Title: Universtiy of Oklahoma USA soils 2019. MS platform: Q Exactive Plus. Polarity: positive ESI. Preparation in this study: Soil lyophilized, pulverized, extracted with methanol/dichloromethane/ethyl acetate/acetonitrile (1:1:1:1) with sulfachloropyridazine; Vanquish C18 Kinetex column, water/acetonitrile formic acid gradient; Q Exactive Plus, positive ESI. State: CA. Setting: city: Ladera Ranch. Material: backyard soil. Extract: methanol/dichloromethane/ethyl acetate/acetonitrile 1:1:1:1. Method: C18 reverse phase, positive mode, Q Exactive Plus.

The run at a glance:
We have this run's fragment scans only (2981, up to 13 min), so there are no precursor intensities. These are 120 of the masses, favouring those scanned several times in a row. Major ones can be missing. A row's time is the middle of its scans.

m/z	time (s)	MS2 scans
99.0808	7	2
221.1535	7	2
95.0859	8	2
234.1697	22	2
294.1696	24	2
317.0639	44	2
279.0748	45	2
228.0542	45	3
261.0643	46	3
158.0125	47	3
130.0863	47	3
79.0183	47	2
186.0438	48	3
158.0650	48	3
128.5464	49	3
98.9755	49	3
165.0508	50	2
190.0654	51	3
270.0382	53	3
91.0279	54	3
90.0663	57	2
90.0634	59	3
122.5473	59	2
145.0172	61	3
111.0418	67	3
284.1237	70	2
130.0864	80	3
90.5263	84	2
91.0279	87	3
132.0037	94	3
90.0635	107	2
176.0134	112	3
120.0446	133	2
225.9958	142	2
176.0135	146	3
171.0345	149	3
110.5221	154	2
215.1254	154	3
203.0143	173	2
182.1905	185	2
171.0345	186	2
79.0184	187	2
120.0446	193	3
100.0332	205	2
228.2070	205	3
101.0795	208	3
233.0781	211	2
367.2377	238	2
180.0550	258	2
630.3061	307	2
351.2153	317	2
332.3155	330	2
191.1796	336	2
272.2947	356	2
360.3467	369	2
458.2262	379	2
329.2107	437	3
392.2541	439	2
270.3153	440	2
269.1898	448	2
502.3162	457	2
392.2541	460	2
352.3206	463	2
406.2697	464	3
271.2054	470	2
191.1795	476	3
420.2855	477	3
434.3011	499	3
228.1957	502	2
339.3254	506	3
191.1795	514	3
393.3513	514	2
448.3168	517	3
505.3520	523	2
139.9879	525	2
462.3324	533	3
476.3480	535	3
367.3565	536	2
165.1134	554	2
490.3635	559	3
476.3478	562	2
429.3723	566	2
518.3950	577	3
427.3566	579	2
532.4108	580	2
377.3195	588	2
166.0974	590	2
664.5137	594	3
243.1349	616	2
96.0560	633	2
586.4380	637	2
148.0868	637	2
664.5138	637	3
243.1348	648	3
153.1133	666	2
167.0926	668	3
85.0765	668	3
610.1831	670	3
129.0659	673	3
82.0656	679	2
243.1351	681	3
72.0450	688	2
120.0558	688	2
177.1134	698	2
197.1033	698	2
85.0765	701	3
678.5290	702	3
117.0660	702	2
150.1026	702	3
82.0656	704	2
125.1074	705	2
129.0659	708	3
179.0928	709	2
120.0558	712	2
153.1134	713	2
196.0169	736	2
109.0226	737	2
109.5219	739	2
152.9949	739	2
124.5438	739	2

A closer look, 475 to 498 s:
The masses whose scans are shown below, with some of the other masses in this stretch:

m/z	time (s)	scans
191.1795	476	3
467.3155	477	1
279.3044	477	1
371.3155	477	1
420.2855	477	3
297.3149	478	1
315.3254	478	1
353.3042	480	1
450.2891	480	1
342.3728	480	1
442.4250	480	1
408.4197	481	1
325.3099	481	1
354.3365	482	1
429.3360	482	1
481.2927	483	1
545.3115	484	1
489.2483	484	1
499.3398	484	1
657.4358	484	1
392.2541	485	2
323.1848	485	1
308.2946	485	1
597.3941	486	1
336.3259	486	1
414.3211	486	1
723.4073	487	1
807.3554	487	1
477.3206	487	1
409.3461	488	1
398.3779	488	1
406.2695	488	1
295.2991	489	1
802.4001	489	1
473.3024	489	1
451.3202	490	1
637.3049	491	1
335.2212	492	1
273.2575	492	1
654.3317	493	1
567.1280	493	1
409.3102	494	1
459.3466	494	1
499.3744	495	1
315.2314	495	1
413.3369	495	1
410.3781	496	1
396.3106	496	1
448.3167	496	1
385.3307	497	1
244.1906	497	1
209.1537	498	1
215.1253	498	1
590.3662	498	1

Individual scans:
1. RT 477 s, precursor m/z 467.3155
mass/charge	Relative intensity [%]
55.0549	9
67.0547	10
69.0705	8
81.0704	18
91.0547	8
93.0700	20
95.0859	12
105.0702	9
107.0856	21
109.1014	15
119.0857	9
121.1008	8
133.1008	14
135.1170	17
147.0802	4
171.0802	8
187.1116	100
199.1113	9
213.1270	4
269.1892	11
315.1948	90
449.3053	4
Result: C30H43O4+; most likely C30H42O4 as [M+H]+. No structure assigned.
Peak formulas, by exact mass:
  55.0549 C4H7+
  67.0547 C5H7+
  69.0705 C5H9+
  81.0704 C6H9+
  91.0547 C7H7+
  93.0700 C7H9+
  95.0859 C7H11+
  105.0702 C8H9+
  107.0856 C8H11+
  109.1014 C8H13+
  119.0857 C9H11+
  121.1008 C9H13+
  133.1008 C10H13+
  135.1170 C10H15+
  147.0802 C10H11O+
  171.0802 C12H11O+
  187.1116 C13H15O+
  199.1113 C14H15O+
  213.1270 C15H17O+
  269.1892 C19H25O+
  315.1948 C20H27O3+
  449.3053 C30H41O3+ loss of H2O

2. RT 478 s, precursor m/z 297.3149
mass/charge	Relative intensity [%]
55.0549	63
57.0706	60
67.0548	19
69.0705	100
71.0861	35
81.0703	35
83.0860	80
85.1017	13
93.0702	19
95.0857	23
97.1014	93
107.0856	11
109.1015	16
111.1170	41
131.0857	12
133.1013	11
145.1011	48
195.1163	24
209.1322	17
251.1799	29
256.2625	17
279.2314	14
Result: The ion is C20H41O+.
Peak formulas, by exact mass:
  55.0549 C4H7+
  57.0706 C4H9+
  67.0548 C5H7+
  69.0705 C5H9+
  71.0861 C5H11+
  81.0703 C6H9+
  83.0860 C6H11+
  85.1017 C6H13+
  95.0857 C7H11+
  97.1014 C7H13+
  109.1015 C8H13+
  111.1170 C8H15+

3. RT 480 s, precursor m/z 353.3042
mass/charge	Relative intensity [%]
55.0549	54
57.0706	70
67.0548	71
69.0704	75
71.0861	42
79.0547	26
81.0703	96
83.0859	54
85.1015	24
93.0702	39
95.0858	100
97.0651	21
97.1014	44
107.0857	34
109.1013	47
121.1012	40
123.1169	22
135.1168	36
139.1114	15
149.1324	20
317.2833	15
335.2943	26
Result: Likely the lipid MG 19:1 (C22H42O4, [M+H-H2O]+).
Peak formulas, by exact mass:
  55.0549 C4H7+
  57.0706 C4H9+
  67.0548 C5H7+
  69.0704 C5H9+
  71.0861 C5H11+
  79.0547 C6H7+
  81.0703 C6H9+
  83.0859 C6H11+
  85.1015 C6H13+
  93.0702 C7H9+
  95.0858 C7H11+
  97.0651 C6H9O+
  97.1014 C7H13+
  107.0857 C8H11+
  109.1013 C8H13+
  121.1012 C9H13+
  123.1169 C9H15+
  135.1168 C10H15+
  139.1114 C9H15O+
  149.1324 C11H17+
  317.2833 C22H37O+ loss of 2 H2O
  335.2943 C22H39O2+ loss of H2O

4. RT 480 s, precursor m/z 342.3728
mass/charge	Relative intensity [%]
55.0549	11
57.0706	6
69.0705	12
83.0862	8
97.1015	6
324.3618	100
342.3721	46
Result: The ion is C22H48NO+.
Ranked candidates for C22H47NO [M+H]+:
  1-aminodocosan-2-ol, CCCCCCCCCCCCCCCCCCCCC(O)CN, p=12%
  something else, p=88%
Peak formulas, by exact mass:
  55.0549 C4H7+
  57.0706 C4H9+
  69.0705 C5H9+
  83.0862 C6H11+
  97.1015 C7H13+
  324.3618 C22H46N+ loss of H2O
  342.3721 precursor

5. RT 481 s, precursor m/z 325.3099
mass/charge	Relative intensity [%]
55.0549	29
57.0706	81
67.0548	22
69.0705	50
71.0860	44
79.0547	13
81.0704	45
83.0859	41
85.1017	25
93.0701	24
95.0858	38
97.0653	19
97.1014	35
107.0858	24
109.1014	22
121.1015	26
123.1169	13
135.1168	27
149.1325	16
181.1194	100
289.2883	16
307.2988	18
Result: The ion is C21H41O2+.
Peak formulas, by exact mass:
  55.0549 C4H7+
  57.0706 C4H9+
  67.0548 C5H7+
  69.0705 C5H9+
  71.0860 C5H11+
  79.0547 C6H7+
  81.0704 C6H9+
  83.0859 C6H11+
  85.1017 C6H13+
  93.0701 C7H9+
  95.0858 C7H11+
  97.0653 C6H9O+
  97.1014 C7H13+
  107.0858 C8H11+
  109.1014 C8H13+
  121.1015 C9H13+
  123.1169 C9H15+
  135.1168 C10H15+
  149.1325 C11H17+
  289.2883 C21H37+ loss of 2 H2O
  307.2988 C21H39O+ loss of H2O

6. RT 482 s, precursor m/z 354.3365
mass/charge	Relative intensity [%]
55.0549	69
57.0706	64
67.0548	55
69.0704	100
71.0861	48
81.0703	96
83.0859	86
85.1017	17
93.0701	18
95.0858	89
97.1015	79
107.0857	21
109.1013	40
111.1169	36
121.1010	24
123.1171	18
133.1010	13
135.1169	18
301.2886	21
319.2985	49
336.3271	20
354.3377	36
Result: Level 3: related to FA 22:1 amide, with +O (+15.9949 Da). Likely C22H43NO2, observed as [M+H]+. Most simply an extra oxygen (hydroxylated or oxidized form), position undetermined. The scaffold is a hypothesis.
Peak formulas, by exact mass:
  55.0549 C4H7+
  57.0706 C4H9+
  67.0548 C5H7+
  69.0704 C5H9+
  71.0861 C5H11+
  81.0703 C6H9+
  83.0859 C6H11+
  85.1017 C6H13+
  93.0701 C7H9+
  95.0858 C7H11+
  97.1015 C7H13+
  107.0857 C8H11+
  109.1013 C8H13+
  111.1169 C8H15+
  121.1010 C9H13+
  123.1171 C9H15+
  135.1169 C10H15+
  354.3377 precursor

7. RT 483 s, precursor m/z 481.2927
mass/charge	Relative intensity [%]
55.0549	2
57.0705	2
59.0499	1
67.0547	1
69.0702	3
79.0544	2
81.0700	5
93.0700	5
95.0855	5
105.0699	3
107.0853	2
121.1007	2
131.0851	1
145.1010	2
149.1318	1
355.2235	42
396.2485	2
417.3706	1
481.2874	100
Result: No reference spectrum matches. Candidate ion formulas, none certain: C23H46O8P+, score 0.61. The first would be C23H45O8P as [M+H]+. Assuming C23H46O8P+: fragments: 355.2235 C16H36O6P+, 145.1010 C11H13+, 121.1007 C9H13+, 107.0853 C8H11+, 105.0699 C8H9+, 95.0855 C7H11+, 93.0700 C7H9+, 81.0700 C6H9+, 69.0702 C5H9+.

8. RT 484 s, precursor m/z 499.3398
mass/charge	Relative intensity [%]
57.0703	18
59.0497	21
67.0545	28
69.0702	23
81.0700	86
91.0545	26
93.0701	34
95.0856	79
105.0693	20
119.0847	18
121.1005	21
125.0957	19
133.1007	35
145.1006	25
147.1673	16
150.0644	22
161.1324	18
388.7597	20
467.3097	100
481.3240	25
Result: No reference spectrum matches. Formula: undetermined. Fragments with one fitting formula: 161.1324 C12H17+, 133.1007 C10H13+, 95.0856 C7H11+, 93.0701 C7H9+, 91.0545 C7H7+, 81.0700 C6H9+, 69.0702 C5H9+, 67.0545 C5H7+, 59.0497 C3H7O+, 57.0703 C4H9+.

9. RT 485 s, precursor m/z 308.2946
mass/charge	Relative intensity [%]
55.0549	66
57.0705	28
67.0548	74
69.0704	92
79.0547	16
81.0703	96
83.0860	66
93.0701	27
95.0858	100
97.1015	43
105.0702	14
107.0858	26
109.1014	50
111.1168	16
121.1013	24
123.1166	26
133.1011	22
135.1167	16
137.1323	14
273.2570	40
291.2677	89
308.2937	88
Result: C20H38NO+; most likely C20H37NO as [M+H]+. No structure assigned.
Peak formulas, by exact mass:
  55.0549 C4H7+
  57.0705 C4H9+
  67.0548 C5H7+
  69.0704 C5H9+
  79.0547 C6H7+
  81.0703 C6H9+
  83.0860 C6H11+
  93.0701 C7H9+
  95.0858 C7H11+
  97.1015 C7H13+
  105.0702 C8H9+
  107.0858 C8H11+
  109.1014 C8H13+
  111.1168 C8H15+
  121.1013 C9H13+
  123.1166 C9H15+
  133.1011 C10H13+
  135.1167 C10H15+
  137.1323 C10H17+
  273.2570 C20H33+ loss of H2O + NH3
  291.2677 C20H35O+ loss of NH3
  308.2937 precursor

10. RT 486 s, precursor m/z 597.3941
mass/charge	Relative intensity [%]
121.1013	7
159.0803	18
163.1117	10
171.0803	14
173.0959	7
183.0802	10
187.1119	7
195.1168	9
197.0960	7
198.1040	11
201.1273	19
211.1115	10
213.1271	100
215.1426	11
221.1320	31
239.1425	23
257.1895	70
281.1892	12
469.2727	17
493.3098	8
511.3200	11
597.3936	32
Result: Best ion formula, uncertain: C40H53O4+.
Peak formulas, by exact mass:
  121.1013 C9H13+
  159.0803 C11H11O+
  163.1117 C11H15O+
  171.0803 C12H11O+
  173.0959 C12H13O+
  183.0802 C13H11O+
  187.1119 C13H15O+
  195.1168 C15H15+
  197.0960 C14H13O+
  198.1040 C14H14O+•
  201.1273 C14H17O+
  211.1115 C15H15O+
  213.1271 C15H17O+
  215.1426 C15H19O+
  221.1320 C17H17+
  239.1425 C17H19O+
  257.1895 C18H25O+
  281.1892 C20H25O+
  469.2727 C32H37O3+
  493.3098 C35H41O2+
  511.3200 C35H43O3+ loss of C5H10O
  597.3936 precursor

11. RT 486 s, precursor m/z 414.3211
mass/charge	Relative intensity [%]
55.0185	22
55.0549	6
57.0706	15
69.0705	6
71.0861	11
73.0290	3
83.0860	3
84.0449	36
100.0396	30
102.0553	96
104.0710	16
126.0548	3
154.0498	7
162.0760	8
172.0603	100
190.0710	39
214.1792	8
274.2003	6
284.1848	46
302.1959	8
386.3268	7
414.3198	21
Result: C23H44NO5+; most likely C23H43NO5 as [M+H]+. No structure assigned.
Peak formulas, by exact mass:
  55.0185 C3H3O+
  55.0549 C4H7+
  57.0706 C4H9+
  69.0705 C5H9+
  71.0861 C5H11+
  84.0449 C4H6NO+
  100.0396 C4H6NO2+
  102.0553 C4H8NO2+
  104.0710 C4H10NO2+
  154.0498 C7H8NO3+
  162.0760 C6H12NO4+
  172.0603 C7H10NO4+
  190.0710 C7H12NO5+
  284.1848 C15H26NO4+
  302.1959 C15H28NO5+
  386.3268 C22H44NO4+ loss of CO
  414.3198 precursor

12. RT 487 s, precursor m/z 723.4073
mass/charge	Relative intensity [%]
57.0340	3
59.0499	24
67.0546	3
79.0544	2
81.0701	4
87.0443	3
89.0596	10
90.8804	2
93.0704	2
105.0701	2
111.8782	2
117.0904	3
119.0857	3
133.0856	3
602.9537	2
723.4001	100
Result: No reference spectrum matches. Candidate ion formulas, none certain: C40H60NaO10+, score 0.11. Fragments with one fitting formula: 119.0857 C9H11+, 105.0701 C8H9+, 93.0704 C7H9+, 89.0596 C4H9O2+, 87.0443 C4H7O2+, 81.0701 C6H9+, 79.0544 C6H7+, 67.0546 C5H7+, 57.0340 C3H5O+.

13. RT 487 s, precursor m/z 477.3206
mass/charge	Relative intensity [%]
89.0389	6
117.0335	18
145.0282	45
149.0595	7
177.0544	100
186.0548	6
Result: The ion is C28H45O6+.
Peak formulas, by exact mass:
  89.0389 C7H5+
  117.0335 C8H5O+
  145.0282 C9H5O2+
  149.0595 C9H9O2+
  177.0544 C10H9O3+

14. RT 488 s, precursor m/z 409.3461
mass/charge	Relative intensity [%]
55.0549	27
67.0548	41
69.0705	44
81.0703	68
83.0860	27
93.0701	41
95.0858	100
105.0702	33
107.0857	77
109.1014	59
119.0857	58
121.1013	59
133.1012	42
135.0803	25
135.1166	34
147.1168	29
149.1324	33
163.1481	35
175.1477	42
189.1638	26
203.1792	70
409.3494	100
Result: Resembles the [M+H-H2O]+ spectrum of Dipterocarpol (CC(C)=CCCC(C)(O)C1CCC2(C)C1CCC1C3(C)CCC(=O)C(C)(C)C3CCC12C, m/z 425.3778); the precursor differs by -CH4. That gives C29H45O+.
Peak formulas, by exact mass:
  55.0549 C4H7+
  67.0548 C5H7+
  69.0705 C5H9+
  81.0703 C6H9+
  83.0860 C6H11+
  93.0701 C7H9+
  95.0858 C7H11+
  105.0702 C8H9+
  107.0857 C8H11+
  109.1014 C8H13+
  119.0857 C9H11+
  121.1013 C9H13+
  133.1012 C10H13+
  135.0803 C9H11O+
  135.1166 C10H15+
  147.1168 C11H15+
  149.1324 C11H17+
  163.1481 C12H19+
  175.1477 C13H19+
  189.1638 C14H21+
  203.1792 C15H23+
  409.3494 precursor

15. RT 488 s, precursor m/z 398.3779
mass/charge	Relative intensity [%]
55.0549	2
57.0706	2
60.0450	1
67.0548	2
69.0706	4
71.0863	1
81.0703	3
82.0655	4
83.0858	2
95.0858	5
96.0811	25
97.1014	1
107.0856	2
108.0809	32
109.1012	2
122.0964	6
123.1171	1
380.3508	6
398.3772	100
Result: Best ion formula, uncertain: C28H48N+.
Ranked candidates:
  [C-]#[N+]C1CCC2(C)C(CCC3C2CCC2(C)C(C(C)CCCC(C)C)CCC32)C1 as [M+H]+, p=9%
  CN=C1C=C2CCC3C(CCC4(C)C(C(C)CCCC(C)C)CCC34)C2(C)CC1 as [M+H]+, p=6%
  Cc1cn(CCCCCCCCCCCCCCCC2CC3C=CC2C3)cc1C as [M+H]+, p=5%
  CC(C)CCCC(C)C1CCC2C3CCC4(C#N)CCCCC4(C)C3CCC12C as [M+H]+, p=3%
  CC(C)CCCC(C)C1CCC2C3C(C)CC4N(C)C(=O)CCC4(C)C3CCC12C as [M+H-H2O]+, p=3%
  something else, p=74%
Peak formulas, by exact mass:
  55.0549 C4H7+
  57.0706 C4H9+
  67.0548 C5H7+
  69.0706 C5H9+
  81.0703 C6H9+
  82.0655 C5H8N+
  83.0858 C6H11+
  95.0858 C7H11+
  96.0811 C6H10N+
  107.0856 C8H11+
  108.0809 C7H10N+
  109.1012 C8H13+
  122.0964 C8H12N+
  398.3772 precursor

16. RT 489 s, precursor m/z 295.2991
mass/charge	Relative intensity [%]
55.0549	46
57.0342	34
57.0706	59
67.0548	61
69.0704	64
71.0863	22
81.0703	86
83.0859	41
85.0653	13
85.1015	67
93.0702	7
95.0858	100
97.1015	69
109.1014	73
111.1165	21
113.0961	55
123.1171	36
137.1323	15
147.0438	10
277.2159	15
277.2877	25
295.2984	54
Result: The ion is C20H39O+.
Peak formulas, by exact mass:
  55.0549 C4H7+
  57.0342 C3H5O+
  57.0706 C4H9+
  67.0548 C5H7+
  69.0704 C5H9+
  71.0863 C5H11+
  81.0703 C6H9+
  83.0859 C6H11+
  85.0653 C5H9O+
  85.1015 C6H13+
  93.0702 C7H9+
  95.0858 C7H11+
  97.1015 C7H13+
  109.1014 C8H13+
  111.1165 C8H15+
  113.0961 C7H13O+
  123.1171 C9H15+
  137.1323 C10H17+
  295.2984 precursor

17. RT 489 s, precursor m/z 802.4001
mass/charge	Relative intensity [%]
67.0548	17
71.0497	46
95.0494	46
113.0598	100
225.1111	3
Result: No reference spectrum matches. Formula: undetermined. Fragments with one fitting formula: 113.0598 C6H9O2+, 95.0494 C6H7O+, 71.0497 C4H7O+, 67.0548 C5H7+.

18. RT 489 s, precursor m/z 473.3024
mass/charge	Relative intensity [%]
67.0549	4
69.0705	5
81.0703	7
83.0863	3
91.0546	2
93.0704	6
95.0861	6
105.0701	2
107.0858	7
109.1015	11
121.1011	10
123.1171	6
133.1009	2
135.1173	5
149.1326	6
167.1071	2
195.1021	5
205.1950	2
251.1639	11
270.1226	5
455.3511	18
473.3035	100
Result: The ion is C30H42NaO3+. This ion alone may not settle the call.
Peak formulas, by exact mass:
  67.0549 C5H7+
  69.0705 C5H9+
  81.0703 C6H9+
  83.0863 C6H11+
  91.0546 C7H7+
  93.0704 C7H9+
  95.0861 C7H11+
  105.0701 C8H9+
  107.0858 C8H11+
  109.1015 C8H13+
  121.1011 C9H13+
  123.1171 C9H15+
  133.1009 C10H13+
  135.1173 C10H15+
  149.1326 C11H17+
  167.1071 C10H15O2+
  195.1021 C11H15O3+
  205.1950 C15H25+
  251.1639 C15H23O3+
  270.1226 C15H19NaO3+•
  473.3035 precursor

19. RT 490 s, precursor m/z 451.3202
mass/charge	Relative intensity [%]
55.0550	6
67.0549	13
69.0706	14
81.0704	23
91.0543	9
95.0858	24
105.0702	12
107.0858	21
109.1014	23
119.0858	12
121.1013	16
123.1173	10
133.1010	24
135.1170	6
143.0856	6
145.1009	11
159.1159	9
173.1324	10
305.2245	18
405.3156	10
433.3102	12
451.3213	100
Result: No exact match. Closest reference: enoxolone, CC1(C(=O)O)CCC2(C)CCC3(C)C(=CC(=O)C4C5(C)CCC(O)C(C)(C)C5CCC43C)C2C1 ([M+H-H2O]+ 453.3363), shifted by -2.0157 (-H2). That gives C30H43O3+. Treat the relationship as a lead only.
Peak formulas, by exact mass:
  55.0550 C4H7+
  67.0549 C5H7+
  69.0706 C5H9+
  81.0704 C6H9+
  91.0543 C7H7+
  95.0858 C7H11+
  105.0702 C8H9+
  107.0858 C8H11+
  109.1014 C8H13+
  119.0858 C9H11+
  121.1013 C9H13+
  123.1173 C9H15+
  133.1010 C10H13+
  135.1170 C10H15+
  143.0856 C11H11+
  145.1009 C11H13+
  173.1324 C13H17+
  405.3156 C29H41O+ loss of CH2O2
  433.3102 C30H41O2+ loss of H2O
  451.3213 precursor

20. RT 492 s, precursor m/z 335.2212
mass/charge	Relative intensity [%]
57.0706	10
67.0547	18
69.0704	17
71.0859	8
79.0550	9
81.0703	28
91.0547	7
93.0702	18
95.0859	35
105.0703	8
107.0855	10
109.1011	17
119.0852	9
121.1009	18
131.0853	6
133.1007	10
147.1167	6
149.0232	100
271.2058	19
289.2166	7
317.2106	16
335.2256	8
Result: C20H31O4+; most likely C20H30O4 as [M+H]+. No structure assigned.
Peak formulas, by exact mass:
  57.0706 C4H9+
  67.0547 C5H7+
  69.0704 C5H9+
  71.0859 C5H11+
  79.0550 C6H7+
  81.0703 C6H9+
  91.0547 C7H7+
  93.0702 C7H9+
  95.0859 C7H11+
  105.0703 C8H9+
  107.0855 C8H11+
  109.1011 C8H13+
  119.0852 C9H11+
  121.1009 C9H13+
  131.0853 C10H11+
  133.1007 C10H13+
  147.1167 C11H15+
  149.0232 C8H5O3+
  271.2058 C19H27O+ loss of CH2O2 + H2O
  289.2166 C19H29O2+ loss of CH2O2
  317.2106 C20H29O3+ loss of H2O
  335.2256 precursor

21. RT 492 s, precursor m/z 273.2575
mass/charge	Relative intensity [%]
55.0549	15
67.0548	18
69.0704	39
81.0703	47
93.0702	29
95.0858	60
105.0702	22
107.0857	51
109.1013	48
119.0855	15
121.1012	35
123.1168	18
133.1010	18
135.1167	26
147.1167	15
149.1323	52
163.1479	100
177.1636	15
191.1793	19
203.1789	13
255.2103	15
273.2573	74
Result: The ion is C20H33+.
Peak formulas, by exact mass:
  55.0549 C4H7+
  67.0548 C5H7+
  69.0704 C5H9+
  81.0703 C6H9+
  93.0702 C7H9+
  95.0858 C7H11+
  105.0702 C8H9+
  107.0857 C8H11+
  109.1013 C8H13+
  119.0855 C9H11+
  121.1012 C9H13+
  123.1168 C9H15+
  133.1010 C10H13+
  135.1167 C10H15+
  147.1167 C11H15+
  149.1323 C11H17+
  163.1479 C12H19+
  177.1636 C13H21+ loss of C7H12
  191.1793 C14H23+ loss of C6H10
  203.1789 C15H23+ loss of C5H10
  273.2573 precursor

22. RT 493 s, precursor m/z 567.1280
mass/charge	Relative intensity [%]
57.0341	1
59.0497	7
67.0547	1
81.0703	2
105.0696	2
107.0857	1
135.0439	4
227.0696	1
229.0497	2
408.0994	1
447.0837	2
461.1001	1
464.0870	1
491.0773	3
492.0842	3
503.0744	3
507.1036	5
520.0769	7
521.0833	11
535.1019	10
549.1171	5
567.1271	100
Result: C32H23O10+; most likely C32H22O10 as [M+H]+. No structure assigned.
Ranked candidates for C32H22O10 [M+H]+:
  7,7'-Biphyscion, COc1cc2c(c(O)c1-c1c(OC)cc3c(c1O)C(=O)c1c(O)cc(C)cc1C3=O)C(=O)c1c(O)cc(C)cc1C2=O, p=18%
  Floribundone 1, COc1cc2c(c(O)c1-c1c(OC)cc(O)c3c1C(=O)c1cc(C)cc(O)c1C3=O)C(=O)c1c(O)cc(C)cc1C2=O, p=13%
  Hinakurin, COc1cc(O)c2c(c1-c1c(OC)cc(O)c3c1C(=O)c1cc(C)cc(O)c1C3=O)C(=O)c1cc(C)cc(O)c1C2=O, p=8%
  Alterporriol R, COc1cc(O)c2c(c1)C(=O)c1cc(C)c(O)c(-c3c(OC)cc(O)c4c3C(=O)c3cc(C)c(O)cc3C4=O)c1C2=O, p=7%
  Alterporriol Q, COc1cc(O)c2c(c1)C(=O)c1cc(C)c(O)c(-c3c(OC)cc4c(c3O)C(=O)c3cc(O)c(C)cc3C4=O)c1C2=O, p=5%
  something else, p=49%
Peak formulas, by exact mass:
  57.0341 C3H5O+
  59.0497 C3H7O+
  67.0547 C5H7+
  81.0703 C6H9+
  105.0696 C8H9+
  107.0857 C8H11+
  135.0439 C8H7O2+
  227.0696 C14H11O3+
  229.0497 C13H9O4+
  408.0994 C26H16O5+•
  491.0773 C29H15O8+ loss of C3H8O2
  492.0842 C29H16O8+•
  535.1019 C31H19O9+ loss of CH4O
  549.1171 C32H21O9+ loss of H2O
  567.1271 precursor

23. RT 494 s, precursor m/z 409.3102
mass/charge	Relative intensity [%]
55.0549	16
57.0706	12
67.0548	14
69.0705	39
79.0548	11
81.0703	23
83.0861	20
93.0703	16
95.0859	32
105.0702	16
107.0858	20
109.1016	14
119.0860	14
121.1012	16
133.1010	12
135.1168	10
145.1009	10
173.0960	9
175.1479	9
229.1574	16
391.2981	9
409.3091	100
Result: The ion is C28H41O2+.
Peak formulas, by exact mass:
  55.0549 C4H7+
  57.0706 C4H9+
  67.0548 C5H7+
  69.0705 C5H9+
  79.0548 C6H7+
  81.0703 C6H9+
  83.0861 C6H11+
  93.0703 C7H9+
  95.0859 C7H11+
  105.0702 C8H9+
  107.0858 C8H11+
  109.1016 C8H13+
  119.0860 C9H11+
  121.1012 C9H13+
  133.1010 C10H13+
  135.1168 C10H15+
  145.1009 C11H13+
  173.0960 C12H13O+
  175.1479 C13H19+
  409.3091 precursor

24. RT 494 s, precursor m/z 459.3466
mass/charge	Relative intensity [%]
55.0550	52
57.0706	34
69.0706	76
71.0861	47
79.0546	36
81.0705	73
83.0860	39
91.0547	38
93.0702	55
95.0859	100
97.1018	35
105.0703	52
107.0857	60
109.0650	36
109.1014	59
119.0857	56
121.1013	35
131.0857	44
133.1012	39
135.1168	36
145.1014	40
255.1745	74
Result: The ion is C29H47O4+.
Peak formulas, by exact mass:
  55.0550 C4H7+
  57.0706 C4H9+
  69.0706 C5H9+
  71.0861 C5H11+
  79.0546 C6H7+
  81.0705 C6H9+
  83.0860 C6H11+
  91.0547 C7H7+
  93.0702 C7H9+
  95.0859 C7H11+
  97.1018 C7H13+
  105.0703 C8H9+
  107.0857 C8H11+
  109.0650 C7H9O+
  109.1014 C8H13+
  119.0857 C9H11+
  121.1013 C9H13+
  131.0857 C10H11+
  133.1012 C10H13+
  135.1168 C10H15+
  145.1014 C11H13+
  255.1745 C18H23O+

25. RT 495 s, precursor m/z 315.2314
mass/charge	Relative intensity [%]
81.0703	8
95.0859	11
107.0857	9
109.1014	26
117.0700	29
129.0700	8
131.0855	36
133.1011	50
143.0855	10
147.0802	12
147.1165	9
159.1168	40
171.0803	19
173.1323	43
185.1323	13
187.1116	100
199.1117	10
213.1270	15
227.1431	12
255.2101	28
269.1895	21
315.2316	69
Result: Tentatively Methyl dehydroabietate, COC(=O)C1(C)CCCC2(C)c3ccc(C(C)C)cc3CCC12 or a related isomer (C21H30O2, [M+H]+).
Ranked candidates for C21H30O2 [M+H]+:
  Methyl dehydroabietate, COC(=O)C1(C)CCCC2(C)c3ccc(C(C)C)cc3CCC12, p=41%
  Cc1cc2c(cc1C(C)C)CCC1C(C)(C(=O)O)CCCC21C, p=3%
  something else, p=56%
Peak formulas, by exact mass:
  81.0703 C6H9+
  95.0859 C7H11+
  107.0857 C8H11+
  109.1014 C8H13+
  117.0700 C9H9+
  129.0700 C10H9+
  131.0855 C10H11+
  133.1011 C10H13+
  143.0855 C11H11+
  147.0802 C10H11O+
  147.1165 C11H15+
  159.1168 C12H15+
  171.0803 C12H11O+
  173.1323 C13H17+
  185.1323 C14H17+
  187.1116 C13H15O+
  199.1117 C14H15O+
  213.1270 C15H17O+
  227.1431 C16H19O+ loss of C5H12O
  255.2101 C19H27+ loss of C2H4O2
  269.1895 C19H25O+ loss of C2H6O
  315.2316 precursor

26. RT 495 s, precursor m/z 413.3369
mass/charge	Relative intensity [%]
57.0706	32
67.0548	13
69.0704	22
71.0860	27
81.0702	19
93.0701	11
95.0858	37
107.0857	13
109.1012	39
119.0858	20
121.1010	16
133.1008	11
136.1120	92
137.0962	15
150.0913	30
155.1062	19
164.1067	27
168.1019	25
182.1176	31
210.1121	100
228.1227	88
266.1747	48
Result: Best ion formula, uncertain: C23H45N2O4+.
Peak formulas, by exact mass:
  57.0706 C4H9+
  67.0548 C5H7+
  69.0704 C5H9+
  71.0860 C5H11+
  81.0702 C6H9+
  93.0701 C7H9+
  95.0858 C7H11+
  107.0857 C8H11+
  109.1012 C8H13+
  119.0858 C9H11+
  121.1010 C9H13+
  133.1008 C10H13+
  136.1120 C9H14N+
  137.0962 C9H13O+
  150.0913 C9H12NO+
  155.1062 C9H15O2+
  164.1067 C10H14NO+
  168.1019 C9H14NO2+
  182.1176 C10H16NO2+
  210.1121 C11H16NO3+
  228.1227 C11H18NO4+

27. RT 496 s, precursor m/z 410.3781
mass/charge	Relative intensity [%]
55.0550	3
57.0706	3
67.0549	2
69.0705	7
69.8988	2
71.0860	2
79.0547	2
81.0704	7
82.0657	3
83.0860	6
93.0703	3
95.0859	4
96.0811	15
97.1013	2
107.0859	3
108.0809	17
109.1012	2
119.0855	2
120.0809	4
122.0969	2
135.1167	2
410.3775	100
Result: Best ion formula, uncertain: C29H48N+. This ion alone may not settle the call.
Peak formulas, by exact mass:
  55.0550 C4H7+
  57.0706 C4H9+
  67.0549 C5H7+
  69.0705 C5H9+
  71.0860 C5H11+
  79.0547 C6H7+
  81.0704 C6H9+
  82.0657 C5H8N+
  83.0860 C6H11+
  93.0703 C7H9+
  95.0859 C7H11+
  96.0811 C6H10N+
  97.1013 C7H13+
  107.0859 C8H11+
  108.0809 C7H10N+
  109.1012 C8H13+
  119.0855 C9H11+
  120.0809 C8H10N+
  122.0969 C8H12N+
  135.1167 C10H15+
  410.3775 precursor

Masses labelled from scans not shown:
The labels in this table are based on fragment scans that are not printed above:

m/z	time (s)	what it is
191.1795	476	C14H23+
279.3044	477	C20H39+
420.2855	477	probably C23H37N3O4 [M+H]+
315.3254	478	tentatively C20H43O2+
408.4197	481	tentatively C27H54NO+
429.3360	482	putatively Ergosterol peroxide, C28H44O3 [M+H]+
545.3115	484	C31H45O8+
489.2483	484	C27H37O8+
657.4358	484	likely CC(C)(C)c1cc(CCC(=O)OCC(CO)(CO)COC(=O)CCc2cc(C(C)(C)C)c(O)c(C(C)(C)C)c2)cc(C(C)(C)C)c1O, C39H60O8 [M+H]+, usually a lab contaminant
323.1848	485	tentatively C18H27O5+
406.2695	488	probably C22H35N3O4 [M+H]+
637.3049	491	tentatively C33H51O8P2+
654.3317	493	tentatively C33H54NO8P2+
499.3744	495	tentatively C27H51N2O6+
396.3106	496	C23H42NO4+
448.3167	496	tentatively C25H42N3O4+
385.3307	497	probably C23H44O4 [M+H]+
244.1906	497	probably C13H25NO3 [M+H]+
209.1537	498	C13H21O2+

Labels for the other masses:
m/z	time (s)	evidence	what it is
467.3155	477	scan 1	probably C30H42O4 [M+H]+
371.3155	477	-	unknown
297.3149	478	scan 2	C20H41O+
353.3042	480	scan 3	likely MG 19:1, C22H42O4 [M+H-H2O]+
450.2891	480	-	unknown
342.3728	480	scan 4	C22H48NO+
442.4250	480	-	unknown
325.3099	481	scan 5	C21H41O2+
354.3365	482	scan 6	probably C22H43NO2 [M+H]+
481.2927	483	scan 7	unknown
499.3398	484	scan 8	unknown
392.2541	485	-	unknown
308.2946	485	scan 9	probably C20H37NO [M+H]+
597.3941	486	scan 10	tentatively C40H53O4+
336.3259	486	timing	probably [M+H-H2O]+ of the molecule that gives 354.3365 (C22H43NO2)
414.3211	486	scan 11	probably C23H43NO5 [M+H]+
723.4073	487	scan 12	unknown
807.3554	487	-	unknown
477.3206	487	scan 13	C28H45O6+
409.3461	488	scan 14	C29H45O+
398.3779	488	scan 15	tentatively C28H48N+
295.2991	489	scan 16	C20H39O+
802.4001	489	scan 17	unknown
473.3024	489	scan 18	probably C30H42NaO3+
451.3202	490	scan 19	C30H43O3+
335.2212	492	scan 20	probably C20H30O4 [M+H]+
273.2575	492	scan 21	C20H33+
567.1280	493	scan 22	probably C32H22O10 [M+H]+
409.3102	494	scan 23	C28H41O2+
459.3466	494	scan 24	C29H47O4+
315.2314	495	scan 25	tentatively Methyl dehydroabietate or an isomer, C21H30O2 [M+H]+
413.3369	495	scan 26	tentatively C23H45N2O4+
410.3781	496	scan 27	tentatively C29H48N+
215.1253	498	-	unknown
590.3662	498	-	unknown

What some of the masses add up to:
- At 482 s, 2 masses probably come from one molecule, C22H43NO2: 354.3365 [M+H]+ and 336.3259 [M+H-H2O]+.